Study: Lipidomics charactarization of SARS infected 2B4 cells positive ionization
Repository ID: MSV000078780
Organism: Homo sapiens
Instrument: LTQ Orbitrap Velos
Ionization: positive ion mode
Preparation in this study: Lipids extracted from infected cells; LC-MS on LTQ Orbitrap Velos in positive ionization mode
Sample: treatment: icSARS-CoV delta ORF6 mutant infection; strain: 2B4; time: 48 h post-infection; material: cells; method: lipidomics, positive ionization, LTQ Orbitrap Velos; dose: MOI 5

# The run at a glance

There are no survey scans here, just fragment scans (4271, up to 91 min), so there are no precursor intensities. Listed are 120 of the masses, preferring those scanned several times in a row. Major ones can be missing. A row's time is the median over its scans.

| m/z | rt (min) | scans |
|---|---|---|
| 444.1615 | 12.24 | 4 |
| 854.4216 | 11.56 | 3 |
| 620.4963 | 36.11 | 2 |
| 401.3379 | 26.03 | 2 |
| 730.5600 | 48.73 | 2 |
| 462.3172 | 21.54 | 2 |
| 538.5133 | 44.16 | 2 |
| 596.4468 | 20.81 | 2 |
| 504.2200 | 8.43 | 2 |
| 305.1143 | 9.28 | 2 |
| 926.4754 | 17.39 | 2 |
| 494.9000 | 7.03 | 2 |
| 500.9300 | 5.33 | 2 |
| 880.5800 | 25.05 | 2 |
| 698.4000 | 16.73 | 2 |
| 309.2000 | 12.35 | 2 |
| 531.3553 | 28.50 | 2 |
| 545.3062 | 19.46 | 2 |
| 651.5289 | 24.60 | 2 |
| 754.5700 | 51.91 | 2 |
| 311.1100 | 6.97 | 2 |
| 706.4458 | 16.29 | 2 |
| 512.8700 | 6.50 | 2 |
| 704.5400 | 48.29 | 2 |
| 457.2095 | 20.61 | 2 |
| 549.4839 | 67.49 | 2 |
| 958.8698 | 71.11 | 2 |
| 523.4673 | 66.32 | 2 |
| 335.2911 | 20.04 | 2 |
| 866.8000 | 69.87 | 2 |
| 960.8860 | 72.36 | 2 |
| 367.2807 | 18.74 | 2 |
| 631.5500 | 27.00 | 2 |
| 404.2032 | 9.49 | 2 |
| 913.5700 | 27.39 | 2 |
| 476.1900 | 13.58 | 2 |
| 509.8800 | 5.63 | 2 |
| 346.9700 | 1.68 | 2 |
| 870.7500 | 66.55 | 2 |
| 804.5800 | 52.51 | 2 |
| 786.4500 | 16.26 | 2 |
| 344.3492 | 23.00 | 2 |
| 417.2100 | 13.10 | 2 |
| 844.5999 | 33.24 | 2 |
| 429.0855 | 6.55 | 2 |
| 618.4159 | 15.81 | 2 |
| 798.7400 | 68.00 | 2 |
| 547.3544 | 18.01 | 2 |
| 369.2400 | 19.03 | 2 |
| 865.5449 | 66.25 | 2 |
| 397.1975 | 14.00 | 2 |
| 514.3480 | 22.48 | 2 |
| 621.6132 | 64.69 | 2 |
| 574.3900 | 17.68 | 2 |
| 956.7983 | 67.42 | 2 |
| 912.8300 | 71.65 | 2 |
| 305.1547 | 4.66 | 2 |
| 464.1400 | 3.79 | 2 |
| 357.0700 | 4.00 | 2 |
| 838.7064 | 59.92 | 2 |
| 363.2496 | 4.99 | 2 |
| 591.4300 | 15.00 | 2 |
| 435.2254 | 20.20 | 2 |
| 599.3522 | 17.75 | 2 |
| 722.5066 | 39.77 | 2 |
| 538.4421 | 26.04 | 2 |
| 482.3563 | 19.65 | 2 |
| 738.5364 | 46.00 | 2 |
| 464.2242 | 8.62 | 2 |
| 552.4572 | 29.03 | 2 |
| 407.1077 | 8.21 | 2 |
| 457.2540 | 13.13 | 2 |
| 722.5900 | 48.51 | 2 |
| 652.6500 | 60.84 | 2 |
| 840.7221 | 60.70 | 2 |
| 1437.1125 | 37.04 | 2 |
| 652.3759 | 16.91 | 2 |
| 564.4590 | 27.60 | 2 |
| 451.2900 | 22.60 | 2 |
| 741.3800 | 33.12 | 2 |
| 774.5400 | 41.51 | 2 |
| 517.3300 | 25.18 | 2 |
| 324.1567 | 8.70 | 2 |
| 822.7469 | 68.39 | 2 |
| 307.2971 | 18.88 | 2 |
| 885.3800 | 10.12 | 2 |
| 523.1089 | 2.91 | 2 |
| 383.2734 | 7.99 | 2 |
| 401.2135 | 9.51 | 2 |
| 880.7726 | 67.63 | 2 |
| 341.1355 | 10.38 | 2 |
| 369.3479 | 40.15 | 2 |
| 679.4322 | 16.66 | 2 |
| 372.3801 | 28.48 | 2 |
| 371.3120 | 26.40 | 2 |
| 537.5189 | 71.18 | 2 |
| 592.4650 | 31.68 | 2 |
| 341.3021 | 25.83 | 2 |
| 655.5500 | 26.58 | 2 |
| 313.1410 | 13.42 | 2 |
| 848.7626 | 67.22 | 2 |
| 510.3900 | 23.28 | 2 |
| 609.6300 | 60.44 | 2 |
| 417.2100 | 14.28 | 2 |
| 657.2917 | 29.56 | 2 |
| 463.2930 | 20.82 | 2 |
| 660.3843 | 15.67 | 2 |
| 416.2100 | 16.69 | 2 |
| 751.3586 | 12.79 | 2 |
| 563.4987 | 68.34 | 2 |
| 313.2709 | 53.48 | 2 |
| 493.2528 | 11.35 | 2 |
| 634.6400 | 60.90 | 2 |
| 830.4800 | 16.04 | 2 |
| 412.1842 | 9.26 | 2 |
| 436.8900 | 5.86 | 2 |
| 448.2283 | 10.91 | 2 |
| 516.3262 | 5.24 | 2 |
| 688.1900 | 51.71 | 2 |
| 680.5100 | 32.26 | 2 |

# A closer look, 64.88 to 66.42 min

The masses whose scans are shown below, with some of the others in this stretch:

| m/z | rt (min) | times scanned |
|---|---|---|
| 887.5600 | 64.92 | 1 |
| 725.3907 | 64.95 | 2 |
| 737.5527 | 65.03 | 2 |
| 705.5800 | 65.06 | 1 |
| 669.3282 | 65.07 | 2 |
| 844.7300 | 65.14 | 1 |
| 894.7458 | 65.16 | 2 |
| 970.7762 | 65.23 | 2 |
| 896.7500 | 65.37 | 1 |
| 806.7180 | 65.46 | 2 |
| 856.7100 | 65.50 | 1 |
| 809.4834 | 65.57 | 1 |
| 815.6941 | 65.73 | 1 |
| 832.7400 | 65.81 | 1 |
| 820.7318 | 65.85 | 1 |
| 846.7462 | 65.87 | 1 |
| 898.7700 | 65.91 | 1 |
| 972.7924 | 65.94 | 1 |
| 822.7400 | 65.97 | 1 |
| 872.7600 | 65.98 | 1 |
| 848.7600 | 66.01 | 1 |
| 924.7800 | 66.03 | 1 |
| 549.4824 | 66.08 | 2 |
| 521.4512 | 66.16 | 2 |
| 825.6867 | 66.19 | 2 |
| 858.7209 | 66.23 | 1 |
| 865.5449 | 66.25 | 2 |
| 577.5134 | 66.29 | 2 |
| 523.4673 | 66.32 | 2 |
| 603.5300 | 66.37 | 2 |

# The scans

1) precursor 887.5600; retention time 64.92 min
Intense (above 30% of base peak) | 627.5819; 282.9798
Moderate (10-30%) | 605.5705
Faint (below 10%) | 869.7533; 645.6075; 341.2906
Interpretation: Tentatively the lipid PI 38:4 (C47H83O13P, [M+H]+). A better scan would help confirm this. Estimated probability 0.56.
Peaks:
627.5819 C46H75+

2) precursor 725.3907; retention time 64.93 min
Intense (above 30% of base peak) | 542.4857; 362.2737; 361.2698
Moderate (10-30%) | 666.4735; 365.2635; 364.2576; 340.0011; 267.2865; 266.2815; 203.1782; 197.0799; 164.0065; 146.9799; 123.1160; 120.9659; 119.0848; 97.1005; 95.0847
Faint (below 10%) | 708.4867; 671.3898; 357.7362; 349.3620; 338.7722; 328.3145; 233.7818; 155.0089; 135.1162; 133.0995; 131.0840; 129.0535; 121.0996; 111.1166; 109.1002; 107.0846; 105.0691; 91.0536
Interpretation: Low-mass fragments fit 135.1162 C10H15+, 133.0995 C10H13+, 131.0840 C10H11+, 129.0535 C6H9O3+, 123.1160 C9H15+, 119.0848 C9H11+, 109.1002 C8H13+, 107.0846 C8H11+, 105.0691 C8H9+, 97.1005 C7H13+, 95.0847 C7H11+, 91.0536 C7H7+.

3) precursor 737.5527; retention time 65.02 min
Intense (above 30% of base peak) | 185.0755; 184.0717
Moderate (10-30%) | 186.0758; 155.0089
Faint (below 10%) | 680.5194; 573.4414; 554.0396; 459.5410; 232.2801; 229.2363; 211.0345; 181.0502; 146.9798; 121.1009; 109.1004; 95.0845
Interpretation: Probably SM 37:5;O2, C42H77N2O6P, as [M+H]+. Estimated probability 0.77.
Peaks:
95.0845 C7H11+
109.1004 C8H13+
121.1009 C9H13+
155.0089 C3H8O5P+
184.0717 C5H15NO4P+
211.0345 C6H12O6P+

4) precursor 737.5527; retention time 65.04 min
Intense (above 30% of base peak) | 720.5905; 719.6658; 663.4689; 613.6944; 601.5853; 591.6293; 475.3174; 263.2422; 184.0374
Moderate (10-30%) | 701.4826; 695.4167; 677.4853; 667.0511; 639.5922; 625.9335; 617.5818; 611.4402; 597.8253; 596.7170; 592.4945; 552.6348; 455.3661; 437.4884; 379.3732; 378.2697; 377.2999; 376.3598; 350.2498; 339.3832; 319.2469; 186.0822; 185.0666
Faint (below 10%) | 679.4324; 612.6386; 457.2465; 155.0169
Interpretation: Tentative composition C42H78N2O6P+. A better scan would help confirm this.

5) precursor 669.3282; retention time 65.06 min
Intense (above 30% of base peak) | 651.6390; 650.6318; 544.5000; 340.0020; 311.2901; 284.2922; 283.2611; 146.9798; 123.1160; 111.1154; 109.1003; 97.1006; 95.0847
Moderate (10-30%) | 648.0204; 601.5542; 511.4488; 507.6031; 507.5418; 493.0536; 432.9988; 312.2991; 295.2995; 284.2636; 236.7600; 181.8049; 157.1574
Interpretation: Tentative composition C34H55O9P2+. The call may need more than this one scan.

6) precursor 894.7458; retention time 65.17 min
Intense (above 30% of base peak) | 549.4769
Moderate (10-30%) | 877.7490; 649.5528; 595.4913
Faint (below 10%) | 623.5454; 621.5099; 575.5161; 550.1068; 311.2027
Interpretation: Ion formula C57H100NO6+; adduct and structure open.

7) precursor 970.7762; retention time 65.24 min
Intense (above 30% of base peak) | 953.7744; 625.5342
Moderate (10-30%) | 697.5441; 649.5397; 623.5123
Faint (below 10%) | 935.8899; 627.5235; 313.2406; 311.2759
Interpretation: Tentative composition C63H104NO6+. Estimated probability 0.85.
Peaks:
623.5123 C45H67O+
625.5342 C38H73O6+
649.5397 C43H71NO3+•
953.7744 C63H103NO5+•

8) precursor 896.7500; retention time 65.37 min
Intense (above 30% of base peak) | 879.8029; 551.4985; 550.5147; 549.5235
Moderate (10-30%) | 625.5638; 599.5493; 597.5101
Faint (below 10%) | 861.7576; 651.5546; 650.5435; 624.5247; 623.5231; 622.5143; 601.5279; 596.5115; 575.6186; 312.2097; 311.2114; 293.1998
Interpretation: Tentative composition C57H100NO6+. The selected precursor is its M+2 isotope peak. Estimated probability 0.60.

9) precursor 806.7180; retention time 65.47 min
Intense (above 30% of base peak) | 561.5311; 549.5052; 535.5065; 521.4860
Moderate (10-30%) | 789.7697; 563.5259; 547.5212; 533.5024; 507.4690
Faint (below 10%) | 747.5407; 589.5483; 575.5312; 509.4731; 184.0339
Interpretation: Ion formula C50H96NO6+; adduct and structure open. A better scan would help confirm this.

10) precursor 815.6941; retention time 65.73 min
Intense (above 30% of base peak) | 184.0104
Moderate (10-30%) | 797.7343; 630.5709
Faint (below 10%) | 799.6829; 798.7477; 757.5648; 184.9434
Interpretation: Tentative composition C47H96N2O6P+. A better scan would help confirm this.

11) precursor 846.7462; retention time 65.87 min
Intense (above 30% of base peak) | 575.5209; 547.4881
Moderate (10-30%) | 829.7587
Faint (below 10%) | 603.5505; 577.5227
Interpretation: Tentative composition C53H100NO6+.
Peaks:
547.4881 C32H67O6+
575.5209 C34H71O6+
603.5505 C36H75O6+

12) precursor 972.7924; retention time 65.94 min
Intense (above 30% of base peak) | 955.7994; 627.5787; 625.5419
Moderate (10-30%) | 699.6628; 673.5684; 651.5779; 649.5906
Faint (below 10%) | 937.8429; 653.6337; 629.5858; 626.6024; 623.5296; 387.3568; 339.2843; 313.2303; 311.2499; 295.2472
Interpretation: Tentative composition C63H106NO6+.

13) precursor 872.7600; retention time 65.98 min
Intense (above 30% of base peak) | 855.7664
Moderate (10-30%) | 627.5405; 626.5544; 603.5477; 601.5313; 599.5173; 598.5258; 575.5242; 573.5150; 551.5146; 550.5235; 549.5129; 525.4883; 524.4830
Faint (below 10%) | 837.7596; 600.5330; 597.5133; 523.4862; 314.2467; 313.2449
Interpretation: Tentative composition C55H102NO6+. A better scan would help confirm this.

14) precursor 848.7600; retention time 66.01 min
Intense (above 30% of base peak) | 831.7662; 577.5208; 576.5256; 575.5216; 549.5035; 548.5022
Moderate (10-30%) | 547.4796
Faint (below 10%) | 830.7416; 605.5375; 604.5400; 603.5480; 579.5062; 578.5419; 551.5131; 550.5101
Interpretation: Tentative composition C53H102NO6+. A better scan would help confirm this.

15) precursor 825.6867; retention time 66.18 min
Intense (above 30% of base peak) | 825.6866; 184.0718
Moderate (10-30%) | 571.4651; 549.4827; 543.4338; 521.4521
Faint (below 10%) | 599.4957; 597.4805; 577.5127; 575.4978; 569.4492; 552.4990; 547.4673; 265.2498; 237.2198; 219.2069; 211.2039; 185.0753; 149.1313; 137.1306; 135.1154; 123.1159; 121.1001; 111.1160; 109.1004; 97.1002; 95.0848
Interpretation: Low-mass fragments fit 135.1154 C10H15+, 123.1159 C9H15+, 121.1001 C9H13+, 109.1004 C8H13+, 97.1002 C7H13+, 95.0848 C7H11+.

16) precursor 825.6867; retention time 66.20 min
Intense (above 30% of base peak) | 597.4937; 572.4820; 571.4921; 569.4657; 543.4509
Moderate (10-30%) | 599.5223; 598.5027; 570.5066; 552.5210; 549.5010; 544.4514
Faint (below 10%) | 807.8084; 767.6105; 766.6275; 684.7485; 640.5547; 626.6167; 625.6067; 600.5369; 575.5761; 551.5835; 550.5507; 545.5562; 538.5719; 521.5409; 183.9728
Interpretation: Ion formula C51H94NaO6+; adduct and structure open. A better scan would help confirm this.

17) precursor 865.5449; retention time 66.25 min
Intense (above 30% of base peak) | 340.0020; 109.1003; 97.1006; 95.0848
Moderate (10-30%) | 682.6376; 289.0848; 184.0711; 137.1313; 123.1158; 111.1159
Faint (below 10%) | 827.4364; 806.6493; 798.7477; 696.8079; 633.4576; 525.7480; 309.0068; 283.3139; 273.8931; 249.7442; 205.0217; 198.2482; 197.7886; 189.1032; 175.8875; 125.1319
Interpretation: Low-mass fragments fit 137.1313 C10H17+, 125.1319 C9H17+, 123.1158 C9H15+, 111.1159 C8H15+, 109.1003 C8H13+, 97.1006 C7H13+, 95.0848 C7H11+.

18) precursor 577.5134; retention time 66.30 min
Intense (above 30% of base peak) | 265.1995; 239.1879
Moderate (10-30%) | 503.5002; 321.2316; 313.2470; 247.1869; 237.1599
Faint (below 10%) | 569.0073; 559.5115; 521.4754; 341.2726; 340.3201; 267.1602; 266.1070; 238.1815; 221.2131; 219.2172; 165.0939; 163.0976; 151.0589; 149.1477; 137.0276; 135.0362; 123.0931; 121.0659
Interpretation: Tentative composition C37H69O4+. A better scan would help confirm this.

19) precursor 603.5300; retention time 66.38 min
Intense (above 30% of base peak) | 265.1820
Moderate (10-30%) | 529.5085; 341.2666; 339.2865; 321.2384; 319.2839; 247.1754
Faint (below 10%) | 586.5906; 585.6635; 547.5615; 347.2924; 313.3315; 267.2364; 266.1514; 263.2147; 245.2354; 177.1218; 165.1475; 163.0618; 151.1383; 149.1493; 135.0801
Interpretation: Tentative composition C39H71O4+.

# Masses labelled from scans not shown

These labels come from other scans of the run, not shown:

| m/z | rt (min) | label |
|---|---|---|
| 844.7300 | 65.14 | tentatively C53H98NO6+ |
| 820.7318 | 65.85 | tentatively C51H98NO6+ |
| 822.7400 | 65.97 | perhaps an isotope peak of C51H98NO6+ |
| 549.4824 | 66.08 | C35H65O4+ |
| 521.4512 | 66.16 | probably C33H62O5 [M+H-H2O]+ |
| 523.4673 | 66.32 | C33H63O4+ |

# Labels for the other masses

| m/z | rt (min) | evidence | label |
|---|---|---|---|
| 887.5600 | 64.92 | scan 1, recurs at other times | tentatively PI 38:4, C47H83O13P [M+H]+ (perhaps background, or a peak's tail) |
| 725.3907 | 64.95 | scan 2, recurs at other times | no label (perhaps background, or a peak's tail) |
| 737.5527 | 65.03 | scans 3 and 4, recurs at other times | likely SM 37:5;O2, C42H77N2O6P [M+H]+ (perhaps background, or a peak's tail) |
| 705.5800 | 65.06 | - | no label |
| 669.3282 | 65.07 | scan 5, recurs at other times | tentatively C34H55O9P2+ (perhaps background, or a peak's tail) |
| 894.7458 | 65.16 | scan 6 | probably C57H100NO6+ |
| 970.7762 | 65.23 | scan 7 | tentatively C63H104NO6+ |
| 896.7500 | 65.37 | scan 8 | perhaps an isotope peak of C57H100NO6+ |
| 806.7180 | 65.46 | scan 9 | probably C50H96NO6+ |
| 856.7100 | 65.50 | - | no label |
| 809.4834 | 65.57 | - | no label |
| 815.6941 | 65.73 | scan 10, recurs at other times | tentatively C47H96N2O6P+ (perhaps background, or a peak's tail) |
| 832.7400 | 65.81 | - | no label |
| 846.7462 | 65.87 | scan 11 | tentatively C53H100NO6+ |
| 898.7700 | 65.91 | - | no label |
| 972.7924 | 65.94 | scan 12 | tentatively C63H106NO6+ |
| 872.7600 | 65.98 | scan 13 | tentatively C55H102NO6+ |
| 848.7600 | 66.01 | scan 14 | tentatively C53H102NO6+ |
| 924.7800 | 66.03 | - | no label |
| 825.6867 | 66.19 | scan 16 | probably C51H94NaO6+ |
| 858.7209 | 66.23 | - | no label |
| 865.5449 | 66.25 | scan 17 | no label |
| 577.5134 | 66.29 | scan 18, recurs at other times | tentatively C37H69O4+ (perhaps background, or a peak's tail) |
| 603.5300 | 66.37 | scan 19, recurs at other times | tentatively C39H71O4+ (perhaps background, or a peak's tail) |